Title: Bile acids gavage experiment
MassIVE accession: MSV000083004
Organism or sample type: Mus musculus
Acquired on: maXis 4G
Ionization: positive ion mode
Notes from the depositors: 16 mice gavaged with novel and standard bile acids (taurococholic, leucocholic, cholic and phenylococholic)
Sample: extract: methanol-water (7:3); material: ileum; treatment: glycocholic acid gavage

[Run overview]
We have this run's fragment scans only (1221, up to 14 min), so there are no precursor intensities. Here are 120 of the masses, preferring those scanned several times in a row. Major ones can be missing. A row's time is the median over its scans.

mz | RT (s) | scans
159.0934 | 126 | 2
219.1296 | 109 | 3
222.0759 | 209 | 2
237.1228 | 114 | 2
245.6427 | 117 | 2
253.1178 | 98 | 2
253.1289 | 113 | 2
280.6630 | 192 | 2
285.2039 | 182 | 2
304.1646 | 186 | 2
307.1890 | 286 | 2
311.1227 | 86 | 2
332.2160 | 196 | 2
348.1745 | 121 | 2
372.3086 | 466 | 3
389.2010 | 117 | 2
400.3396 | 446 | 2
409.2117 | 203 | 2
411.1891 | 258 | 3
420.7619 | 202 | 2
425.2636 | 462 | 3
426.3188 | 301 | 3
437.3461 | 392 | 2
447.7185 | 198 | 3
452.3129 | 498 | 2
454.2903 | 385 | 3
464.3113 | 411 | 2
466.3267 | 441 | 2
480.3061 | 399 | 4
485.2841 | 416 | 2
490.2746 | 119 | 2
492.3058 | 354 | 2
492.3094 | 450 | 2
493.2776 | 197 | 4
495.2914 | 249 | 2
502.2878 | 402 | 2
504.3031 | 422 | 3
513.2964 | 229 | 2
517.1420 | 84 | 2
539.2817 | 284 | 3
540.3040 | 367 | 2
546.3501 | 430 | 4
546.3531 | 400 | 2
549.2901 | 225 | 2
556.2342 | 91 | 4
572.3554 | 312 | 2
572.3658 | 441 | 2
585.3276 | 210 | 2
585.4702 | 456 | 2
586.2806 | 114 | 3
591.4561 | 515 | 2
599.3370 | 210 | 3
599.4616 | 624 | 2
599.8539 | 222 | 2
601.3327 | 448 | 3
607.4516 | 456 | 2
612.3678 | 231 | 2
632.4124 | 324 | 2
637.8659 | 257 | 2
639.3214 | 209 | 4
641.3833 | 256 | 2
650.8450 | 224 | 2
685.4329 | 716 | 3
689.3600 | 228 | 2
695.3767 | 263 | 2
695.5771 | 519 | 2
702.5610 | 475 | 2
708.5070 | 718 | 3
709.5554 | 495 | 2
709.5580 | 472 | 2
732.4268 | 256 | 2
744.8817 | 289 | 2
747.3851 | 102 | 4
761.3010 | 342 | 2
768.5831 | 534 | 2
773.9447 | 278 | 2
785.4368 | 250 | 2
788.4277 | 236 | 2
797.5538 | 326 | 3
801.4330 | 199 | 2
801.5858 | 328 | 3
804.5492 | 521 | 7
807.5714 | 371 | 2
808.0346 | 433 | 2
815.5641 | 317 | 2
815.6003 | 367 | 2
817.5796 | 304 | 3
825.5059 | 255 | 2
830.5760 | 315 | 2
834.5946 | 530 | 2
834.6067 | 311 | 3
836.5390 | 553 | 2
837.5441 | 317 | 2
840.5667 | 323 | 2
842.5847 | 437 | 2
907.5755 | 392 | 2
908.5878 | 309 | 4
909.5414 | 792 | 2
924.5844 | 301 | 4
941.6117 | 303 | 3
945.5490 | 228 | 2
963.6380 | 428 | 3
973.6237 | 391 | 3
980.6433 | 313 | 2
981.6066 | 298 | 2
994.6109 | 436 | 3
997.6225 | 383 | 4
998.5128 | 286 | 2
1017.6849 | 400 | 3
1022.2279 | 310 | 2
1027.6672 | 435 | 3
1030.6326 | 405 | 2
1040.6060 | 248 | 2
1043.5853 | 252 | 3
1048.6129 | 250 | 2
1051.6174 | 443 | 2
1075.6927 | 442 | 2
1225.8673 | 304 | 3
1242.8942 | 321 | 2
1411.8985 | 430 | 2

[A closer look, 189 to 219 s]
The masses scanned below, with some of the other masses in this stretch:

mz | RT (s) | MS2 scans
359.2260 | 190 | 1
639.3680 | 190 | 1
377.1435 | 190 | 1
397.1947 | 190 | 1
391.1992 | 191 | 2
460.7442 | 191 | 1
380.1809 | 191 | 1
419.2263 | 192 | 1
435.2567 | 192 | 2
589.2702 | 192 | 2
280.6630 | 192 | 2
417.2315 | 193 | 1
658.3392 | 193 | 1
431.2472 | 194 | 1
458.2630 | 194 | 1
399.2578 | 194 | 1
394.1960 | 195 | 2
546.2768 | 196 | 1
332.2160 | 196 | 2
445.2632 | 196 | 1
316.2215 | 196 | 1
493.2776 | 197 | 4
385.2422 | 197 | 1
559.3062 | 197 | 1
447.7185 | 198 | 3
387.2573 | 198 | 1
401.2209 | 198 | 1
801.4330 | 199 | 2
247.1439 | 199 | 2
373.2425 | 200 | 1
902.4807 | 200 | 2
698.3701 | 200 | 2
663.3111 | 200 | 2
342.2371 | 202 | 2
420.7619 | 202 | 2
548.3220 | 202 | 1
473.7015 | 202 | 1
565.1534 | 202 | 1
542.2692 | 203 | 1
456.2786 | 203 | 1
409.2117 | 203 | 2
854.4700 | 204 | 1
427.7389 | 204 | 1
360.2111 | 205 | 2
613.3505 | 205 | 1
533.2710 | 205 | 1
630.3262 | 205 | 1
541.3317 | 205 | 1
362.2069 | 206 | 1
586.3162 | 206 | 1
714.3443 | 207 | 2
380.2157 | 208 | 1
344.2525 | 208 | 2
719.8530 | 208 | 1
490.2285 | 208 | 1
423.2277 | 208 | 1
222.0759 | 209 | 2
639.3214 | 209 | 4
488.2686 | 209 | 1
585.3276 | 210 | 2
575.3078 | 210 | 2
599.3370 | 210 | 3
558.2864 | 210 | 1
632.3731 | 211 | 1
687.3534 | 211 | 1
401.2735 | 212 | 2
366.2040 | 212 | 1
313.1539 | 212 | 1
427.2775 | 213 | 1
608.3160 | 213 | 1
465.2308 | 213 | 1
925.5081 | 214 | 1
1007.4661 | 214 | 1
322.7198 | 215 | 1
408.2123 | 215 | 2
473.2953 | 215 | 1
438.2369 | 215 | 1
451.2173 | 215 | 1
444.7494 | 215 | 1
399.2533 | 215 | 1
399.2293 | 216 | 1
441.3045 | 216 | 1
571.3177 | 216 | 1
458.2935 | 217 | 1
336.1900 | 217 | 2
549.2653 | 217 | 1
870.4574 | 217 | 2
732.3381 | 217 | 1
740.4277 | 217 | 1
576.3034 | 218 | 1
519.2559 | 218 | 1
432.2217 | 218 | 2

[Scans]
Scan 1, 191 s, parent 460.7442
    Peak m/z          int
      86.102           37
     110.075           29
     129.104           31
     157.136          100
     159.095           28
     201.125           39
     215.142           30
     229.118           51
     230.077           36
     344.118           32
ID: Formula: undetermined. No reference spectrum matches.

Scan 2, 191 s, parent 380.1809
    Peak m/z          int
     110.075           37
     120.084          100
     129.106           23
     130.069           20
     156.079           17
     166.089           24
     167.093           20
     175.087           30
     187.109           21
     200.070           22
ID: Best ion formula, uncertain: C18H26N3O6+. A better scan would help confirm this. Some main peaks are unassigned, so the spectrum may be mixed.

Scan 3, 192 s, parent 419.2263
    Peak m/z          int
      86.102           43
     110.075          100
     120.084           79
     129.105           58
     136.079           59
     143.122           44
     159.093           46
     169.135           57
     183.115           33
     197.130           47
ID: Best ion formula, uncertain: C21H31N4O5+. A better scan would help confirm this. Some main peaks are unassigned, so the spectrum may be mixed.

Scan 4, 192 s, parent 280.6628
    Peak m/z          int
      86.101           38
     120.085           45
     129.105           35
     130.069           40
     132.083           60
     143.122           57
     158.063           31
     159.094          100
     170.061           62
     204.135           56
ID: Formula: undetermined. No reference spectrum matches.

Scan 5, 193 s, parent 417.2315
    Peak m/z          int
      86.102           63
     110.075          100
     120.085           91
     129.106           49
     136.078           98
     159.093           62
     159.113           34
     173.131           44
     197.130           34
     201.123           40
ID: Fragments with one fitting formula: 159.113 C7H15N2O2+. Formula: undetermined. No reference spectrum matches.

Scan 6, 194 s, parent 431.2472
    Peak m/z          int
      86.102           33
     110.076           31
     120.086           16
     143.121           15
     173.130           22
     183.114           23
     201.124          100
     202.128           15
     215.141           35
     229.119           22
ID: C19H35N4O7+; most likely C19H34N4O7 as [M+H]+. No structure assigned. A better scan would help confirm this.
Peak formulas, by exact mass:
- 183.114 = C9H15N2O2+
- 201.124 = C9H17N2O3+
- 215.141 = C13H17N3+•
- 229.119 = C10H17N2O4+

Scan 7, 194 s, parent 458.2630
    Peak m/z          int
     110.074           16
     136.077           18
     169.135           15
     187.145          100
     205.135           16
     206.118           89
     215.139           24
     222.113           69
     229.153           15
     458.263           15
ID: Best ion formula, uncertain: C25H36N3O5+.
Peak formulas, by exact mass:
- 187.145 = C9H19N2O2+
- 206.118 = C12H16NO2+
- 215.139 = C10H19N2O3+
- 222.113 = C12H16NO3+
- 458.263 = precursor

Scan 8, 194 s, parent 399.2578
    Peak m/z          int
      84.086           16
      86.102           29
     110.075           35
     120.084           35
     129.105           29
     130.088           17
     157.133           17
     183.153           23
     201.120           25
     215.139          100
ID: Best ion formula, uncertain: C19H35N4O5+.

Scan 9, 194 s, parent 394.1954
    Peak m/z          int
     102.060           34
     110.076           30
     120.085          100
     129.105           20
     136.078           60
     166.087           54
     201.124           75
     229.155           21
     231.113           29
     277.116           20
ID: Ion formula C19H28N3O6+; adduct and structure open. A better scan would help confirm this. Some main peaks are unassigned, so the spectrum may be mixed.

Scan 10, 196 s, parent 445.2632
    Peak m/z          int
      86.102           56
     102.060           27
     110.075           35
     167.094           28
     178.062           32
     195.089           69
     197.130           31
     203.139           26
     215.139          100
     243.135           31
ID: Best ion formula, uncertain: C20H37N4O7+.
Peak formulas, by exact mass:
- 167.094 = C7H11N4O+
- 178.062 = C8H8N3O2+
- 195.089 = C8H11N4O2+
- 197.130 = C10H17N2O2+
- 203.139 = C9H19N2O3+
- 215.139 = C10H19N2O3+
- 243.135 = C11H19N2O4+

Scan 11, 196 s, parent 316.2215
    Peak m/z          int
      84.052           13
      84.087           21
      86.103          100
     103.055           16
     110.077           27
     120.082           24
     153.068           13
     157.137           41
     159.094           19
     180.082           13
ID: Best ion formula, uncertain: C15H30N3O4+. A better scan would help confirm this. Some main peaks are unassigned, so the spectrum may be mixed.

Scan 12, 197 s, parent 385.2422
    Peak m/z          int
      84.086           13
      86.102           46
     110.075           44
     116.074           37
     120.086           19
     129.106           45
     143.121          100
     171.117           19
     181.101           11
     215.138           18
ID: Best ion formula, uncertain: C18H33N4O5+. This ion alone may not settle the call. Some main peaks are unassigned, so the spectrum may be mixed.

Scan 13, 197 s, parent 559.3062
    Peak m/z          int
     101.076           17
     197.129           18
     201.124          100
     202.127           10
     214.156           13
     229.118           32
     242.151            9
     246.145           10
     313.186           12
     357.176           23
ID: C24H43N6O9+; most likely C24H42N6O9 as [M+H]+. No structure assigned.
Peak formulas, by exact mass:
- 197.129 = C10H17N2O2+
- 201.124 = C9H17N2O3+
- 214.156 = C10H20N3O2+
- 229.118 = C10H17N2O4+
- 242.151 = C11H20N3O3+
- 246.145 = C10H20N3O4+
- 357.176 = C15H25N4O6+

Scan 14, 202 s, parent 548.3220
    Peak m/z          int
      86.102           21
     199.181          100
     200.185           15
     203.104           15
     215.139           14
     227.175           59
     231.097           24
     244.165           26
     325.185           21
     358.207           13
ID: Best ion formula, uncertain: C27H50NO8S+. The call may need more than this one scan. Some main peaks are unassigned, so the spectrum may be mixed.

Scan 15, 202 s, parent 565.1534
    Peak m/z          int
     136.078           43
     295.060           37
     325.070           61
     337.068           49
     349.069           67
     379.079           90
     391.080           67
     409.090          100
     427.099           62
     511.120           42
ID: Ion formula C26H29O14+; adduct and structure open. Some main peaks are unassigned, so the spectrum may be mixed.

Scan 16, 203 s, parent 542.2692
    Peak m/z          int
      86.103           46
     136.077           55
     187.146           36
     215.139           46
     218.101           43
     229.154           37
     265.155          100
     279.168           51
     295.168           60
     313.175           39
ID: C25H40N3O10+; most likely C25H39N3O10 as [M+H]+. No structure assigned. A better scan would help confirm this.
Candidates for C25H39N3O10 [M+H]+, with the chance of each:
- CC(C)CC(NC(=O)C(NCC(=O)C(O)C(O)C(O)CO)C(C)O)C(=O)NC(Cc1ccccc1)C(=O)O (in silico), p=0.15
- something else, p=0.85
Peak formulas, by exact mass:
- 215.139 = C10H19N2O3+
- 229.154 = C11H21N2O3+
- 265.155 = C14H21N2O3+
- 295.168 = C18H21N3O+•
- 313.175 = C15H25N2O5+

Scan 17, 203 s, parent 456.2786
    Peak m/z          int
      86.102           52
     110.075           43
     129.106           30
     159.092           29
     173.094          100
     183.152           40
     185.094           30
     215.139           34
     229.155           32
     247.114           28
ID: Best ion formula, uncertain: C21H38N5O6+. A better scan would help confirm this.

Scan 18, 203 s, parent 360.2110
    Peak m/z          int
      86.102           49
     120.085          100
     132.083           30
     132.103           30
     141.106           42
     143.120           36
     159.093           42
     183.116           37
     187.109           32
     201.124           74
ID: Ion formula C16H30N3O6+; adduct and structure open. A better scan would help confirm this.

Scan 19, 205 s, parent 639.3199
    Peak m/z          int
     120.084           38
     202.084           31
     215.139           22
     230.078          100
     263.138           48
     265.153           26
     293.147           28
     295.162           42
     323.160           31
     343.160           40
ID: C30H47N4O11+; most likely C30H46N4O11 as [M+H]+. No structure assigned. A better scan would help confirm this.
Peak formulas, by exact mass:
- 215.139 = C10H19N2O3+
- 230.078 = C8H12N3O5+
- 263.138 = C14H19N2O3+
- 295.162 = C10H23N4O6+
- 323.160 = C16H23N2O5+

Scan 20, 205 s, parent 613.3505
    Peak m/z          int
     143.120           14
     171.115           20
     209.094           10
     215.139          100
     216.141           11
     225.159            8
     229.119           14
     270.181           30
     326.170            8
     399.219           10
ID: Best ion formula, uncertain: C28H49N6O9+.
Peak formulas, by exact mass:
- 209.094 = C13H11N3+•
- 215.139 = C10H19N2O3+
- 270.181 = C13H24N3O3+
- 399.219 = C13H31N6O8+

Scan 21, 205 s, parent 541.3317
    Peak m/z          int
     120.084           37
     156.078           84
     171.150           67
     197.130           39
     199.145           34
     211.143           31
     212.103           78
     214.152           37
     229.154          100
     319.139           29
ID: Best ion formula, uncertain: C25H45N6O7+. A better scan would help confirm this.
Peak formulas, by exact mass:
- 171.150 = C9H19N2O+
- 197.130 = C10H17N2O2+
- 199.145 = C10H19N2O2+
- 211.143 = C9H17N5O+•
- 212.103 = C9H14N3O3+
- 319.139 = C12H21N3O7+•

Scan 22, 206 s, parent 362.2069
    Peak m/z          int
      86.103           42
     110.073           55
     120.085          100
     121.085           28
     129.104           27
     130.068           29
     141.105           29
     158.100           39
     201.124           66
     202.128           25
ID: Best ion formula, uncertain: C19H28N3O4+. A better scan would help confirm this. Some main peaks are unassigned, so the spectrum may be mixed.

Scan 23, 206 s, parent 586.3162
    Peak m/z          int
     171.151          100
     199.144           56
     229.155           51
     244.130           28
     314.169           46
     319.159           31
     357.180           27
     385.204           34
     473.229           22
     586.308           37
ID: Formula: undetermined. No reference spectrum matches.

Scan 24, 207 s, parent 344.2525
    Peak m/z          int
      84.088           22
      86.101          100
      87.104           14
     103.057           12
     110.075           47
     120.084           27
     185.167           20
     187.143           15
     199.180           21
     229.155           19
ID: Best ion formula, uncertain: C17H34N3O4+. A better scan would help confirm this. Some main peaks are unassigned, so the spectrum may be mixed.

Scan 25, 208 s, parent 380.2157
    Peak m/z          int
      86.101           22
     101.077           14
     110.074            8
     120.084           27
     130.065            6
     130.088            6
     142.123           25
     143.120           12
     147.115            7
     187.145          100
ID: C19H30N3O5+; most likely C19H29N3O5 as [M+H]+. No structure assigned. Likely class: Polypeptides.
Candidates for C19H29N3O5 [M+H]+, with the chance of each:
- Thr-Leu-Phe, CC(C)CC(NC(=O)C(N)C(C)O)C(=O)NC(Cc1ccccc1)C(=O)O, p=0.12
- Thr-Ile-Phe, CCC(C)C(NC(=O)C(N)C(C)O)C(=O)NC(Cc1ccccc1)C(=O)O, p=0.11
- something else, p=0.77
Peak formulas, by exact mass:
- 130.065 = C9H8N+
- 142.123 = C8H16NO+
- 187.145 = C9H19N2O2+

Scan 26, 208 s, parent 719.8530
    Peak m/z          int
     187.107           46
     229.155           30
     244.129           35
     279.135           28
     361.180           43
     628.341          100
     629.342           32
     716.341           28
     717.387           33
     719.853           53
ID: Formula: undetermined. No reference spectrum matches.

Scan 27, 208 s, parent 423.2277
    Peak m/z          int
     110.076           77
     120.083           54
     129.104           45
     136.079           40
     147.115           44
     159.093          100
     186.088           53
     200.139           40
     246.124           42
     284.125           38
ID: Formula: undetermined. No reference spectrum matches.

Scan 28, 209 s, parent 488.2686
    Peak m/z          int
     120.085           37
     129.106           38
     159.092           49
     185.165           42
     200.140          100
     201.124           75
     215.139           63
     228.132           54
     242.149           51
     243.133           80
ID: Fragments with one fitting formula: 159.092 C10H11N2+. Formula: undetermined. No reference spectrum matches.

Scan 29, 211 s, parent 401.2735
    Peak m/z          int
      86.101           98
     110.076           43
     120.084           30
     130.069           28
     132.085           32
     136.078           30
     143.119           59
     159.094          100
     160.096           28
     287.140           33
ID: Formula: undetermined. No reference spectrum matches.

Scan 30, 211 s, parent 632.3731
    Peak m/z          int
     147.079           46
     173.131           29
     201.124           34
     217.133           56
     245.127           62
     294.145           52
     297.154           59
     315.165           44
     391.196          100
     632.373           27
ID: Best ion formula, uncertain: C31H50N7O7+.
Candidates for C31H49N7O7 [M+H]+, with the chance of each:
- CCC(C)C(N)C(=O)NC(CCCCN)C(=O)N1CCCC1C(=O)NC(Cc1ccccc1)C(=O)NC(CCC(N)=O)C(=O)O (in silico), p=0.11
- something else, p=0.89
Peak formulas, by exact mass:
- 147.079 = C8H9N3+•
- 201.124 = C9H17N2O3+
- 217.133 = C13H17N2O+
- 294.145 = C14H20N3O4+
- 315.165 = C11H21N7O4+•
- 391.196 = C17H25N7O4+•
- 632.373 = precursor

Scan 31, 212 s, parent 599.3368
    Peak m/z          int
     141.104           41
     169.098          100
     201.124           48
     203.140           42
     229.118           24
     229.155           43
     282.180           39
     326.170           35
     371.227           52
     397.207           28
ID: Best ion formula, uncertain: C27H47N6O9+.
Peak formulas, by exact mass:
- 169.098 = C8H13N2O2+
- 201.124 = C9H17N2O3+
- 203.140 = C9H19N2O3+
- 229.118 = C10H17N2O4+
- 229.155 = C11H21N2O3+
- 371.227 = C16H35O9+

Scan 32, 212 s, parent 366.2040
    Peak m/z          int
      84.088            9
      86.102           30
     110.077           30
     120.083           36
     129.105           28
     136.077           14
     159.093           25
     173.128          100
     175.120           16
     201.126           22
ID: Fragments with one fitting formula: 136.077 C8H10NO+. Formula: undetermined. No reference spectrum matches.

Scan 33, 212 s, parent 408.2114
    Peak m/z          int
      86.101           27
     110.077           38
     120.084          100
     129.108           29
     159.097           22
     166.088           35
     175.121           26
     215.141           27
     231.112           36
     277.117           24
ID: C20H30N3O6+; most likely C20H29N3O6 as [M+H]+. No structure assigned. Some main peaks are unassigned, so the spectrum may be mixed.

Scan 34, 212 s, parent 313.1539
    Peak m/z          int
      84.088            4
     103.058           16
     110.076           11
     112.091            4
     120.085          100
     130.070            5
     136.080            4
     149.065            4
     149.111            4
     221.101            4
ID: Ion formula C18H21N2O3+; adduct and structure open. Some main peaks are unassigned, so the spectrum may be mixed.

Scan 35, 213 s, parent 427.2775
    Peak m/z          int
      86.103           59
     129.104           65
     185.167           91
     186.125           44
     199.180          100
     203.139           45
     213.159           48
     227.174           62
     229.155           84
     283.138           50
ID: Formula: undetermined. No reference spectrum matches.

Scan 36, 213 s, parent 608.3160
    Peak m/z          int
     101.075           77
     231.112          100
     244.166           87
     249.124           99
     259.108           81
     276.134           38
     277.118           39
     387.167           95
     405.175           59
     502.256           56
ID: Formula: undetermined. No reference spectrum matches.

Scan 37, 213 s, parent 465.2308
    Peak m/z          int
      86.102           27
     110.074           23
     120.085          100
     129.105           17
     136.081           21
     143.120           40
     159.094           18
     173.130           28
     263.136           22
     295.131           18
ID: Best ion formula, uncertain: C22H33N4O7+. A better scan would help confirm this. Some main peaks are unassigned, so the spectrum may be mixed.

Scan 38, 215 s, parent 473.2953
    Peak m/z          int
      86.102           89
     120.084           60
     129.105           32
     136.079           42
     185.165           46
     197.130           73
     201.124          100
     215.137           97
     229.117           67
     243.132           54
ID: Ion formula C22H41N4O7+; adduct and structure open. A better scan would help confirm this.

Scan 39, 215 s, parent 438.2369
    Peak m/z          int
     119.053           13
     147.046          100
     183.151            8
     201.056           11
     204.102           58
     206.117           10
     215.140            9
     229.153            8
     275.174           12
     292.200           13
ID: Best ion formula, uncertain: C25H32N3O4+. A better scan would help confirm this. Some main peaks are unassigned, so the spectrum may be mixed.

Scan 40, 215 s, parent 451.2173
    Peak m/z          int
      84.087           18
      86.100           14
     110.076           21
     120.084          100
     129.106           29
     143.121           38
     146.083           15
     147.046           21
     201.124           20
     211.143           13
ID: Best ion formula, uncertain: C21H31N4O7+. A better scan would help confirm this. Some main peaks are unassigned, so the spectrum may be mixed.

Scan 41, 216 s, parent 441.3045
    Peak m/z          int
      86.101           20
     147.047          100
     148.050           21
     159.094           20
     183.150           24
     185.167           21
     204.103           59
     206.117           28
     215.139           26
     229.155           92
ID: Best ion formula, uncertain: C22H41N4O5+. A better scan would help confirm this.

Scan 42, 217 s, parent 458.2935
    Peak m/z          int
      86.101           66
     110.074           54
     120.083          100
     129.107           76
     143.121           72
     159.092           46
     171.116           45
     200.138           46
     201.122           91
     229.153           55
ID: Fragments with one fitting formula: 159.092 C10H11N2+. Formula: undetermined. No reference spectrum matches.

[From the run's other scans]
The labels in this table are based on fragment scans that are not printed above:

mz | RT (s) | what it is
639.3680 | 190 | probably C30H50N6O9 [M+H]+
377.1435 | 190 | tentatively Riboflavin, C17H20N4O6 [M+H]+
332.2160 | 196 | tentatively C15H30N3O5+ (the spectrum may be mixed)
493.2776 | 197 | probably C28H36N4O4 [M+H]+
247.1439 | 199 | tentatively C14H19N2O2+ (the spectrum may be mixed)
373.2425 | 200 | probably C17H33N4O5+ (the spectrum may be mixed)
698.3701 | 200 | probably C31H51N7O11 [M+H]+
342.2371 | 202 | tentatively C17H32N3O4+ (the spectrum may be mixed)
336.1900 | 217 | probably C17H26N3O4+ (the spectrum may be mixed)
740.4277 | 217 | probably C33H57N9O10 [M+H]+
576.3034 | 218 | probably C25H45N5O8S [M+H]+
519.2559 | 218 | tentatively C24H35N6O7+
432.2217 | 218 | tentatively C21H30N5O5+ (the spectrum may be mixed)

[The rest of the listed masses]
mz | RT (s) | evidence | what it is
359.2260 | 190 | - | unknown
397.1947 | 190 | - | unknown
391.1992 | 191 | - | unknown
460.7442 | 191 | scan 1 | unknown
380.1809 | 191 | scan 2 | tentatively C18H26N3O6+ (the spectrum may be mixed)
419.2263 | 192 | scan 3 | tentatively C21H31N4O5+ (the spectrum may be mixed)
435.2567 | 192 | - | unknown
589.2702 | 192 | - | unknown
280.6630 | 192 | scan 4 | unknown
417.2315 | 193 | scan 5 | unknown
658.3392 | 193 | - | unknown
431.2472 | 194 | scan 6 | probably C19H34N4O7 [M+H]+
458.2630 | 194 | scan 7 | tentatively C25H36N3O5+
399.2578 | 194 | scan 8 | tentatively C19H35N4O5+
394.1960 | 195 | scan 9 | probably C19H28N3O6+ (the spectrum may be mixed)
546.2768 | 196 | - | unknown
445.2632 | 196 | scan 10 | tentatively C20H37N4O7+
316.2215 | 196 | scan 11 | tentatively C15H30N3O4+ (the spectrum may be mixed)
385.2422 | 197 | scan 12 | tentatively C18H33N4O5+ (the spectrum may be mixed)
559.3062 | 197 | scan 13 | probably C24H42N6O9 [M+H]+
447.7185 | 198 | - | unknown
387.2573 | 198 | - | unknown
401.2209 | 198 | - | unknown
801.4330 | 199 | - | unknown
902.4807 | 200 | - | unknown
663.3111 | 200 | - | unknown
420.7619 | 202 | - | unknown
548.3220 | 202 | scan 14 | tentatively C27H50NO8S+ (the spectrum may be mixed)
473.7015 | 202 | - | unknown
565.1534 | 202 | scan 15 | probably C26H29O14+ (the spectrum may be mixed)
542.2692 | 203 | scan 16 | probably C25H39N3O10 [M+H]+
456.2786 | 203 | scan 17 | tentatively C21H38N5O6+
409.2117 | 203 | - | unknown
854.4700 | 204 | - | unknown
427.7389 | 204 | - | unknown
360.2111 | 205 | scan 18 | probably C16H30N3O6+
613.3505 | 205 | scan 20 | tentatively C28H49N6O9+
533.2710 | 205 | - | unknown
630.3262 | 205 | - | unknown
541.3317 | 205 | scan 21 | tentatively C25H45N6O7+
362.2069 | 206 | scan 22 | tentatively C19H28N3O4+ (the spectrum may be mixed)
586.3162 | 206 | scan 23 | unknown
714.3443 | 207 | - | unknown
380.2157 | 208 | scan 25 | probably C19H29N3O5 [M+H]+
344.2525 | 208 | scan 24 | tentatively C17H34N3O4+ (the spectrum may be mixed)
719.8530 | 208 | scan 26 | unknown
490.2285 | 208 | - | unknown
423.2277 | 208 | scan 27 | unknown
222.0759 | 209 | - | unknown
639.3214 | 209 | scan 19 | probably C30H46N4O11 [M+H]+
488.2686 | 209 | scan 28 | unknown
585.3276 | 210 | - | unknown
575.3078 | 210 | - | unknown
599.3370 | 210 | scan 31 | tentatively C27H47N6O9+
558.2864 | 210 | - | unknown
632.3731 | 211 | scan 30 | tentatively C31H50N7O7+
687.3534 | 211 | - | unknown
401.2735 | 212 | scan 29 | unknown
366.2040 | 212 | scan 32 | unknown
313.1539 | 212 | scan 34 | probably C18H21N2O3+ (the spectrum may be mixed)
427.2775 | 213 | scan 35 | unknown
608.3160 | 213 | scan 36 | unknown
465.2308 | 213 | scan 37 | tentatively C22H33N4O7+ (the spectrum may be mixed)
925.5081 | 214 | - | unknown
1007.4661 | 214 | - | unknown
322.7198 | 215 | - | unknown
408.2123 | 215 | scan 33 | probably C20H29N3O6 [M+H]+ (the spectrum may be mixed)
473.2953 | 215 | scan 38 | probably C22H41N4O7+
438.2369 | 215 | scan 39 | tentatively C25H32N3O4+ (the spectrum may be mixed)
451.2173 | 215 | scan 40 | tentatively C21H31N4O7+ (the spectrum may be mixed)
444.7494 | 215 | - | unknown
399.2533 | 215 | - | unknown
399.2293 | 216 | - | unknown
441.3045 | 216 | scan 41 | tentatively C22H41N4O5+
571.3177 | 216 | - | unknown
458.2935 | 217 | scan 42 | unknown
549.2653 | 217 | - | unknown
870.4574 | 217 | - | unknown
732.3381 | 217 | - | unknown